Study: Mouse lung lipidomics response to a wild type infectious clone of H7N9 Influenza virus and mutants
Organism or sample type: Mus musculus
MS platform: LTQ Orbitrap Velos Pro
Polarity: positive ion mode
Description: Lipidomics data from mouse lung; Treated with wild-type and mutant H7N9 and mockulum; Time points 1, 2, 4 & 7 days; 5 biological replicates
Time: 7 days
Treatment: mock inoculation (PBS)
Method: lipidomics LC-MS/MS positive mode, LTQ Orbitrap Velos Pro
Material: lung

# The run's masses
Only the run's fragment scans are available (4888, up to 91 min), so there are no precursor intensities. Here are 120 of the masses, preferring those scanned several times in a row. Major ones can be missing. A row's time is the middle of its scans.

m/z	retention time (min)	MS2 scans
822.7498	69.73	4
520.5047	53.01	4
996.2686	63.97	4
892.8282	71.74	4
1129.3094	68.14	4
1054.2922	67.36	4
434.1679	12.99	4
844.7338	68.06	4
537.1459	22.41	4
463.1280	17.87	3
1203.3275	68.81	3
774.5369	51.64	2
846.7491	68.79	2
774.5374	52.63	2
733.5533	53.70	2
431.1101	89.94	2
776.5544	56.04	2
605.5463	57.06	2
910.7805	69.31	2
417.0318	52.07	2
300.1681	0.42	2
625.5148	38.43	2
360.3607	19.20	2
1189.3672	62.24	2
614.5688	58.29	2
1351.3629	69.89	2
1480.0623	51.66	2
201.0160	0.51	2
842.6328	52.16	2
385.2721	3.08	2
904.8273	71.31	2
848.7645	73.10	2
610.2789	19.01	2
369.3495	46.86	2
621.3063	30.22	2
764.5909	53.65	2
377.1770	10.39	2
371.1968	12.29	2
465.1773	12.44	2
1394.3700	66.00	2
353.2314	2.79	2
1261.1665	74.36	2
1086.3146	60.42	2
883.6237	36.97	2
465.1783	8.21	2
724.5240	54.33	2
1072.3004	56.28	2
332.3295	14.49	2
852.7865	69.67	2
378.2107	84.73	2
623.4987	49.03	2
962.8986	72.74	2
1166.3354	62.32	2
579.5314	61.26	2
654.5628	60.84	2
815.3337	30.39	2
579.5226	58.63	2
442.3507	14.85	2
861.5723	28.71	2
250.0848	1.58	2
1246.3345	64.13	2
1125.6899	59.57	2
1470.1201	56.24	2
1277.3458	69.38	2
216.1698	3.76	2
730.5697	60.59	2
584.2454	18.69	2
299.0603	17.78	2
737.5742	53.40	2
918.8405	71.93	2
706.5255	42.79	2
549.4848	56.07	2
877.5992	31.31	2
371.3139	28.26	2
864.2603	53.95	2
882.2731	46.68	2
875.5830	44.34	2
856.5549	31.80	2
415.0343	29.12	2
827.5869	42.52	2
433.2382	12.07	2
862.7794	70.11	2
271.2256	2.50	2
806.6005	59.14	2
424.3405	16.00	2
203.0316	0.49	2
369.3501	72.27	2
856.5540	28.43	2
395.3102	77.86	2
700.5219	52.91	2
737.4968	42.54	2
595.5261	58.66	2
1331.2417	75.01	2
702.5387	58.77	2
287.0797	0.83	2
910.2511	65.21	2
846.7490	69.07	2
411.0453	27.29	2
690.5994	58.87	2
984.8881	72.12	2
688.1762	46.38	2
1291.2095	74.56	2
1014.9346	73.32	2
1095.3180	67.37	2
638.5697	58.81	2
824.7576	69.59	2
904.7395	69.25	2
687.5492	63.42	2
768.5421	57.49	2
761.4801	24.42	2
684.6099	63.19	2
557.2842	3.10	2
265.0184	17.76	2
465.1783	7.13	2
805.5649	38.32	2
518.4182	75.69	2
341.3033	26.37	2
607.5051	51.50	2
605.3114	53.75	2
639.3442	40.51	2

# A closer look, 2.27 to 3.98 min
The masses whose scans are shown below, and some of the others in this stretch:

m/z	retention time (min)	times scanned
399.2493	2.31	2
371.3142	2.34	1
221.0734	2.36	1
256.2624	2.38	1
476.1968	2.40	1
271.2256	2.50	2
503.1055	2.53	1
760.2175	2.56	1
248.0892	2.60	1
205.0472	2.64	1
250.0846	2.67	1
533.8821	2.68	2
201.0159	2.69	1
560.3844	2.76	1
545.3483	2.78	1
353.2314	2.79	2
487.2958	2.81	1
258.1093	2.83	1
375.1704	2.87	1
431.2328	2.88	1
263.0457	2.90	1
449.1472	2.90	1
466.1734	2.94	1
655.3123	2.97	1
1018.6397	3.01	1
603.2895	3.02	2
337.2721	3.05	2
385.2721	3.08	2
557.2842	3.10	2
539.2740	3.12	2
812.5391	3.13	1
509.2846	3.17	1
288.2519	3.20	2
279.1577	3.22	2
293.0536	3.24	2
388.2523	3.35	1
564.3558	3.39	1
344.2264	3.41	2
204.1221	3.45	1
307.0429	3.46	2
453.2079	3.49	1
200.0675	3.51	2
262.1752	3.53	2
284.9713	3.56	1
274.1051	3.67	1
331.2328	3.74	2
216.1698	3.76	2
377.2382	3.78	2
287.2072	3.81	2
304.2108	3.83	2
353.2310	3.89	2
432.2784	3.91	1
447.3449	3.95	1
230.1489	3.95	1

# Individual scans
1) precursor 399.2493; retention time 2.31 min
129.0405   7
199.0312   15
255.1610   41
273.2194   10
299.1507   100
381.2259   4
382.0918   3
Composition C18H40O7P+; not identified further. A better scan would help confirm this. Some main peaks are unassigned, so the spectrum may be mixed.

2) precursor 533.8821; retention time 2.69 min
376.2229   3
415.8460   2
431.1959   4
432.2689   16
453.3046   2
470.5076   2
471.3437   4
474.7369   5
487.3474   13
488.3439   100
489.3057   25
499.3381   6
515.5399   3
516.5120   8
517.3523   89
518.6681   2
Likely inorganic or metal-containing ion. A better scan would help confirm this. Confidence 0.78.

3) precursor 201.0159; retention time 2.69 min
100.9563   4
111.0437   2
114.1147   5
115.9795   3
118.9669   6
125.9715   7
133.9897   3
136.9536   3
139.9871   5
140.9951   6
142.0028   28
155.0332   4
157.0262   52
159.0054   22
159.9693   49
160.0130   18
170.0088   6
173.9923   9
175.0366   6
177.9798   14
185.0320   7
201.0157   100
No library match. No confident formula. Neutral losses: C2H2O to 159.0054, CO2 to 157.0262, C2H4O2 to 140.9951.

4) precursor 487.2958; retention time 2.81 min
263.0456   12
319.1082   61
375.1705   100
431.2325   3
C29H44O4P+; most likely C29H43O4P as [M+H]+. No structure assigned. Confidence 0.94. Class: Organic phosphoric acids and derivatives.
Ranked candidates for C29H43O4P [M+H]+: CC(C)(C)c1cc2c(c(C(C)(C)C)c1)OP(=O)(O)Oc1c(cc(C(C)(C)C)cc1C(C)(C)C)C2 33% | CC(C)(C)c1ccc2c(C(C)(C)C)c1Cc1c(C(C)(C)C)ccc(c1C(C)(C)C)OP(=O)(O)O2 4% | COP1(=O)Oc2c(cc(C(C)(C)C)cc2C(C)(C)C)-c2cc(C(C)(C)C)cc(C(C)(C)C)c2O1 4% | CC(C)(C)c1cc2c(c(C(C)(C)C)c1)Cc1c(cc(C(C)(C)C)cc1C(C)(C)C)OP(=O)(O)O2 4% | something else 55%
Annotated peaks: m/z 263.0456 C13H12O4P+ | m/z 319.1082 C17H20O4P+ | m/z 375.1705 C21H28O4P+

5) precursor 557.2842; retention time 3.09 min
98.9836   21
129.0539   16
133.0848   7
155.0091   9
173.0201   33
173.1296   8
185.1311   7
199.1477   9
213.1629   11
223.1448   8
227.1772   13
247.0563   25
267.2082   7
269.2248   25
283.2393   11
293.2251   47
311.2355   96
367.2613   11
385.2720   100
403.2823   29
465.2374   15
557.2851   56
Probably LPG 22:6, C28H45O9P, as [M+H]+. Confidence 0.85.
Annotated peaks: m/z 98.9836 H4O4P+ | m/z 129.0539 C6H9O3+ | m/z 133.0848 C6H13O3+ | m/z 155.0091 C3H8O5P+ | m/z 173.0201 C3H10O6P+ | m/z 185.1311 C14H17+ | m/z 199.1477 C15H19+ | m/z 213.1629 C16H21+ | m/z 223.1448 C10H24O3P+ | m/z 247.0563 C6H16O8P+ | m/z 267.2082 C13H32O3P+ | m/z 269.2248 C20H29+ | m/z 293.2251 C22H29+ | m/z 311.2355 C22H31O+ | m/z 367.2613 C25H35O2+ | m/z 385.2720 C25H37O3+ | m/z 403.2823 C25H39O4+ | m/z 465.2374 C25H38O6P+ (C3H8O3 lost) | m/z 557.2851 C28H46O9P+ precursor

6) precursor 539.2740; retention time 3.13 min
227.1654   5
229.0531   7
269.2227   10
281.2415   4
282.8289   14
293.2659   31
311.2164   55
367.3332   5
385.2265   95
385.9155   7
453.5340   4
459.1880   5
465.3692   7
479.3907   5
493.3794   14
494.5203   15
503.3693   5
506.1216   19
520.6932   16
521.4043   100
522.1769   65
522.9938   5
Comes out with scan 5, and together they fit one molecule, C28H45O9P, as [M+H]+ there and [M+H-H2O]+ here. So this ion is probably C28H44O8P+.

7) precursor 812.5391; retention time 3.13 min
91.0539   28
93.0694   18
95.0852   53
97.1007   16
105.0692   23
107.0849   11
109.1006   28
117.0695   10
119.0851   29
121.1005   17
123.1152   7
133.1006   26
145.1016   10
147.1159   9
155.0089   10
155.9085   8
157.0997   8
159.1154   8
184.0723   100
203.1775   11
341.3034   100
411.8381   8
C44H79NO10P+; most likely C44H78NO10P as [M+H]+. No structure assigned. Confidence 0.96. Class: Glycerophospholipids.
Annotated peaks: m/z 91.0539 C7H7+ | m/z 93.0694 C7H9+ | m/z 95.0852 C7H11+ | m/z 97.1007 C7H13+ | m/z 105.0692 C8H9+ | m/z 107.0849 C8H11+ | m/z 109.1006 C8H13+ | m/z 117.0695 C9H9+ | m/z 119.0851 C9H11+ | m/z 121.1005 C9H13+ | m/z 133.1006 C10H13+ | m/z 147.1159 C11H15+ | m/z 155.0089 C3H8O5P+ | m/z 157.0997 C12H13+ | m/z 159.1154 C12H15+ | m/z 184.0723 C5H15NO4P+ | m/z 341.3034 C21H41O3+

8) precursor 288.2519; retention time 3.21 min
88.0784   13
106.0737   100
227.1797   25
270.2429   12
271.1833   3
Composition C16H34NO3+; not identified further. A better scan would help confirm this. Some main peaks are unassigned, so the spectrum may be mixed.

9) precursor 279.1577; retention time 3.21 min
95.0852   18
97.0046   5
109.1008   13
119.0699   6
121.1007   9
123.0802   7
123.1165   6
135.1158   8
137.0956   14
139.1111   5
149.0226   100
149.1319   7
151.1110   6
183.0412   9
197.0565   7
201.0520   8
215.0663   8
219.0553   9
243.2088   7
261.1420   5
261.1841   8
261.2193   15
C16H23O4+; most likely C16H22O4 as [M+H]+. No structure assigned. Confidence 0.93. Class: Benzene and substituted derivatives.
Annotated peaks: m/z 95.0852 C7H11+ | m/z 109.1008 C8H13+ | m/z 119.0699 C5H11O3+ | m/z 121.1007 C9H13+ | m/z 123.0802 C8H11O+ | m/z 123.1165 C9H15+ | m/z 135.1158 C10H15+ | m/z 137.0956 C9H13O+ | m/z 139.1111 C9H15O+ | m/z 149.0226 C8H5O3+ | m/z 149.1319 C11H17+ | m/z 151.1110 C10H15O+

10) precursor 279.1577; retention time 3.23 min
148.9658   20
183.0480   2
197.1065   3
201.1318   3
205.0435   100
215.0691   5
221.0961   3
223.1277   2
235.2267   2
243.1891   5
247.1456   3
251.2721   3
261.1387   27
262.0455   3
Composition C16H23O4+; not identified further. A better scan would help confirm this. Some main peaks are unassigned, so the spectrum may be mixed.

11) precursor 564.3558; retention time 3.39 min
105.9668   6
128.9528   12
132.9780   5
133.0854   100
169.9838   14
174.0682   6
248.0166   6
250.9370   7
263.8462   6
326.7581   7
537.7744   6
[M+NH4]+ of C24H50O13, probably dodecaethylene glycol, OCCOCCOCCOCCOCCOCCOCCOCCOCCOCCOCCOCCO. Confidence 0.75.
Ranked candidates for C24H50O13 [M+NH4]+: dodecaethylene glycol, OCCOCCOCCOCCOCCOCCOCCOCCOCCOCCOCCOCCO 75% | something else 25%
Annotated peaks: m/z 133.0854 C6H13O3+ (*CCOCCOCCO)

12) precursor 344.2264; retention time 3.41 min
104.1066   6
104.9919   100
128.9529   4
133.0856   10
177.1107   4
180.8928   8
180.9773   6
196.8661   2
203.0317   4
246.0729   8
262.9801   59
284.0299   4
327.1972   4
Composition C14H34NO8+; not identified further. Some main peaks are unassigned, so the spectrum may be mixed.

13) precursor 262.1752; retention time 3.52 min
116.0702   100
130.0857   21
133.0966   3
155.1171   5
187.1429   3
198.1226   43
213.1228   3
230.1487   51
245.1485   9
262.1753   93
C11H24N3O4+; most likely C11H23N3O4 as [M+H]+. No structure assigned. Confidence 0.88. Class: Carboxylic acids and derivatives.
Ranked candidates for C11H23N3O4 [M+H]+: COC(=O)NCCCCNCCCNC(=O)OC (in silico) 22% | something else 78%
Annotated peaks: m/z 116.0702 C5H10NO2+ | m/z 130.0857 C6H12NO2+ | m/z 155.1171 C8H15N2O+ | m/z 198.1226 C9H16N3O2+ | m/z 230.1487 C10H20N3O3+ (CH4O lost) | m/z 245.1485 C11H21N2O4+ (NH3 lost) | m/z 262.1753 C11H24N3O4+ precursor

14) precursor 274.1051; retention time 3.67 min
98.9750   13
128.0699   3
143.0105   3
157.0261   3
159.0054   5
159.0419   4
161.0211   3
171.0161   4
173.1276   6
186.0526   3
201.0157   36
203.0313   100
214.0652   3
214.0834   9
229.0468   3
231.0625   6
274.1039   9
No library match. No confident formula.

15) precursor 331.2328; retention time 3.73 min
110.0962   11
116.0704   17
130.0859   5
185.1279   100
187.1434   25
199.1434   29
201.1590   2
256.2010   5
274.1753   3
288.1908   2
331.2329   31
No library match. Tentative formulas, best first: C15H31N4O4+, score 0.50. If right, neutral C15H30N4O4, [M+H]+. Assuming C15H31N4O4+: fragments: 256.2010 C13H26N3O2+, 199.1434 C10H19N2O2+, 187.1434 C9H19N2O2+, 185.1279 C9H17N2O2+, 130.0859 C6H12NO2+, 116.0704 C5H10NO2+, 110.0962 C7H12N+.

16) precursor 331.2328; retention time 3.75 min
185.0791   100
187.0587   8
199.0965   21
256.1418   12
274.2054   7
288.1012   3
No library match. Tentative formulas, best first: C15H31N4O4+, score 0.23.

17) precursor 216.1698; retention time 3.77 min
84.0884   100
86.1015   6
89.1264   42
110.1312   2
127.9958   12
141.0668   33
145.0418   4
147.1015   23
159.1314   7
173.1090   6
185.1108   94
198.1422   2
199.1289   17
Composition C10H22N3O2+; not identified further. A better scan would help confirm this. Some main peaks are unassigned, so the spectrum may be mixed.

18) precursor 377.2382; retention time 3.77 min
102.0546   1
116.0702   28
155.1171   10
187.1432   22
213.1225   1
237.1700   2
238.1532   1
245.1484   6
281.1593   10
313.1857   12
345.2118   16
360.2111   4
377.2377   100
Tentatively COC(=O)NCCCNCCCCN(CCCNC(=O)OC)C(=O)OC (C16H32N4O6, [M+H]+). Confidence 0.70.
Ranked candidates for C16H32N4O6 [M+H]+: COC(=O)NCCCNCCCCN(CCCNC(=O)OC)C(=O)OC 70% | something else 30%
Annotated peaks: m/z 116.0702 C5H10NO2+ | m/z 155.1171 C8H15N2O+ | m/z 187.1432 C9H19N2O2+ | m/z 245.1484 C11H21N2O4+ | m/z 281.1593 C13H21N4O3+ | m/z 313.1857 C14H25N4O4+ | m/z 345.2118 C15H29N4O5+ (CH4O lost) | m/z 360.2111 C16H30N3O6+ (NH3 lost) | m/z 377.2377 C16H33N4O6+ precursor

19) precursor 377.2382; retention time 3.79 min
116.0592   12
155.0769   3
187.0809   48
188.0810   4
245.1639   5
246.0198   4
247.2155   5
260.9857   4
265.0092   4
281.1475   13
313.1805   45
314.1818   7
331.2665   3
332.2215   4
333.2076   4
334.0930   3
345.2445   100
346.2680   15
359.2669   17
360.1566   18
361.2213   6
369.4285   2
Tentative composition C16H33N4O6+. A better scan would help confirm this. Some main peaks are unassigned, so the spectrum may be mixed.

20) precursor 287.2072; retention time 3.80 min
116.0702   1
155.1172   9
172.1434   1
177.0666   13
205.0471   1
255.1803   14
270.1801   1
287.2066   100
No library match. No confident formula. Neutral losses: CH4O to 255.1803. By mass alone: 155.1172 C8H15N2O+, 116.0702 C5H10NO2+.

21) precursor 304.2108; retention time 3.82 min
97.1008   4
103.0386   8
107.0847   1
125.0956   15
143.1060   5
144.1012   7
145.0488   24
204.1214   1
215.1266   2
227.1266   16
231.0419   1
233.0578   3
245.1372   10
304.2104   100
Tentatively the lipid CAR 8:0;O (C15H29NO5, [M+H]+). Confidence 0.64.
Annotated peaks: m/z 97.1008 C7H13+ | m/z 103.0386 C4H7O3+ | m/z 125.0956 C8H13O+ | m/z 143.1060 C8H15O2+ | m/z 144.1012 C7H14NO2+ | m/z 145.0488 C6H9O4+ | m/z 204.1214 C9H18NO4+ | m/z 215.1266 C11H19O4+ (C4H11NO lost) | m/z 227.1266 C12H19O4+ | m/z 245.1372 C12H21O5+ (C3H9N lost) | m/z 304.2104 C15H30NO5+ precursor

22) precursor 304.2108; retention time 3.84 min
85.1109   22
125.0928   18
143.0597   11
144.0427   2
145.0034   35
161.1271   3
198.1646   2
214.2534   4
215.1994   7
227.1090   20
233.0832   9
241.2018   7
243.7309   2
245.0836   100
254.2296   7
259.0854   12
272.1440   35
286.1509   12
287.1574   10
Composition C15H30NO5+; not identified further. A better scan would help confirm this. Some main peaks are unassigned, so the spectrum may be mixed.

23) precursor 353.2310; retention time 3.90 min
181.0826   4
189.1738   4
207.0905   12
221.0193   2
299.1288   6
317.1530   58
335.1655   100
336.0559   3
Composition C20H33O5+; not identified further. A better scan would help confirm this. Some main peaks are unassigned, so the spectrum may be mixed.

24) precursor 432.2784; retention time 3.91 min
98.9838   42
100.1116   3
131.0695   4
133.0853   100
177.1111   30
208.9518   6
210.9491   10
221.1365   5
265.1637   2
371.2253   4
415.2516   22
[M+NH4]+ of C18H38O10, probably Nonaethylene glycol, OCCOCCOCCOCCOCCOCCOCCOCCOCCO. Confidence 0.88. Class: Organooxygen compounds.
Ranked candidates for C18H38O10 [M+NH4]+: Nonaethylene glycol, OCCOCCOCCOCCOCCOCCOCCOCCOCCO 88% | something else 12%
Annotated peaks: m/z 133.0853 C6H13O3+ (*CCOCCOCCO) | m/z 177.1111 C8H17O4+ (*CCOCCOCCOCCO) | m/z 221.1365 C10H21O5+ (*CCOCCOCCOCCOCCO) | m/z 415.2516 C18H39O10+ (NH3 lost)

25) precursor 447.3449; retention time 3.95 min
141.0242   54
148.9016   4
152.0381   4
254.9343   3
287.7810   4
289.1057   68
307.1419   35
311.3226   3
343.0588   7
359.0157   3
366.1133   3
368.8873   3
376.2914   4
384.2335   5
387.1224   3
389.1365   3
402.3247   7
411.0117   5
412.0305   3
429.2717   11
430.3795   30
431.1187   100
Tentative composition C28H47O4+. A better scan would help confirm this. Some main peaks are unassigned, so the spectrum may be mixed.

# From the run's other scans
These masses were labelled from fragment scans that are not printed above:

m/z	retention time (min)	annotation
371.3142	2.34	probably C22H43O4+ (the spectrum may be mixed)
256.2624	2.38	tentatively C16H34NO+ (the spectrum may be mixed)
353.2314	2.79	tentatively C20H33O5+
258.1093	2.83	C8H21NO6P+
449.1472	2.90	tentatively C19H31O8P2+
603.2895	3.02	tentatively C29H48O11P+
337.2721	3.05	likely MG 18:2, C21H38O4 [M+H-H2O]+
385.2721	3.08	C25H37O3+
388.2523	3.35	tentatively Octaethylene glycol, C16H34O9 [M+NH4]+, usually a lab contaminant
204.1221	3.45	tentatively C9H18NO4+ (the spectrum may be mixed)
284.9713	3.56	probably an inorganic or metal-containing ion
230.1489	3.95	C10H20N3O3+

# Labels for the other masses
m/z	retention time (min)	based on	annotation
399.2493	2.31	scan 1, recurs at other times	probably C18H40O7P+ (the spectrum may be mixed) (perhaps background, or a peak's tail)
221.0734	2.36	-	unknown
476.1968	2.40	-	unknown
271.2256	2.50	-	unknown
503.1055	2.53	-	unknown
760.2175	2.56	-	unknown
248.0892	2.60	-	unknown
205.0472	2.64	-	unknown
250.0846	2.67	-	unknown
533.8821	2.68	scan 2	probably an inorganic or metal-containing ion
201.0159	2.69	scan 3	unknown
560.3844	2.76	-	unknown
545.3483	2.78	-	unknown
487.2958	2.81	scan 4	probably C29H43O4P [M+H]+
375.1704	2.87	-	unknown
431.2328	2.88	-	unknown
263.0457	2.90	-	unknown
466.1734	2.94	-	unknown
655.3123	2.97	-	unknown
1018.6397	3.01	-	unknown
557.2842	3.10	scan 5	likely LPG 22:6, C28H45O9P [M+H]+
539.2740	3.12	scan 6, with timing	probably [M+H-H2O]+ of the molecule that gives 557.2842 (likely LPG 22:6)
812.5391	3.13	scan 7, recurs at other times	probably C44H78NO10P [M+H]+ (perhaps background, or a peak's tail)
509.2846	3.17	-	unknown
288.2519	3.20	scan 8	probably C16H34NO3+ (the spectrum may be mixed)
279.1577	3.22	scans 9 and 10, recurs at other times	probably C16H22O4 [M+H]+ (perhaps background, or a peak's tail)
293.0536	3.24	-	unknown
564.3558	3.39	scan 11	likely dodecaethylene glycol, C24H50O13 [M+NH4]+, usually a lab contaminant
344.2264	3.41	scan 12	probably C14H34NO8+ (the spectrum may be mixed)
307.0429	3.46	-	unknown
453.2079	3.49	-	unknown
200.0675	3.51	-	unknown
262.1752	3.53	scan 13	probably C11H23N3O4 [M+H]+
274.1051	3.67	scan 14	unknown
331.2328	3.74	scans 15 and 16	unknown
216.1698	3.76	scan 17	probably C10H22N3O2+ (the spectrum may be mixed)
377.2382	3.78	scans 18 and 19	tentatively COC(=O)NCCCNCCCCN(CCCNC(=O)OC)C(=O)OC, C16H32N4O6 [M+H]+
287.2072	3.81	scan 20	unknown
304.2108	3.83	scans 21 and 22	tentatively CAR 8:0;O, C15H29NO5 [M+H]+
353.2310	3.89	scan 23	probably C20H33O5+ (the spectrum may be mixed)
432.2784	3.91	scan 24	likely Nonaethylene glycol, C18H38O10 [M+NH4]+, usually a lab contaminant
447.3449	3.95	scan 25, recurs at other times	tentatively C28H47O4+ (the spectrum may be mixed) (perhaps background, or a peak's tail)

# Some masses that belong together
- At 3.10 min, 2 masses probably come from one molecule, likely LPG 22:6 (C28H45O9P): 557.2842 [M+H]+ and 539.2740 [M+H-H2O]+.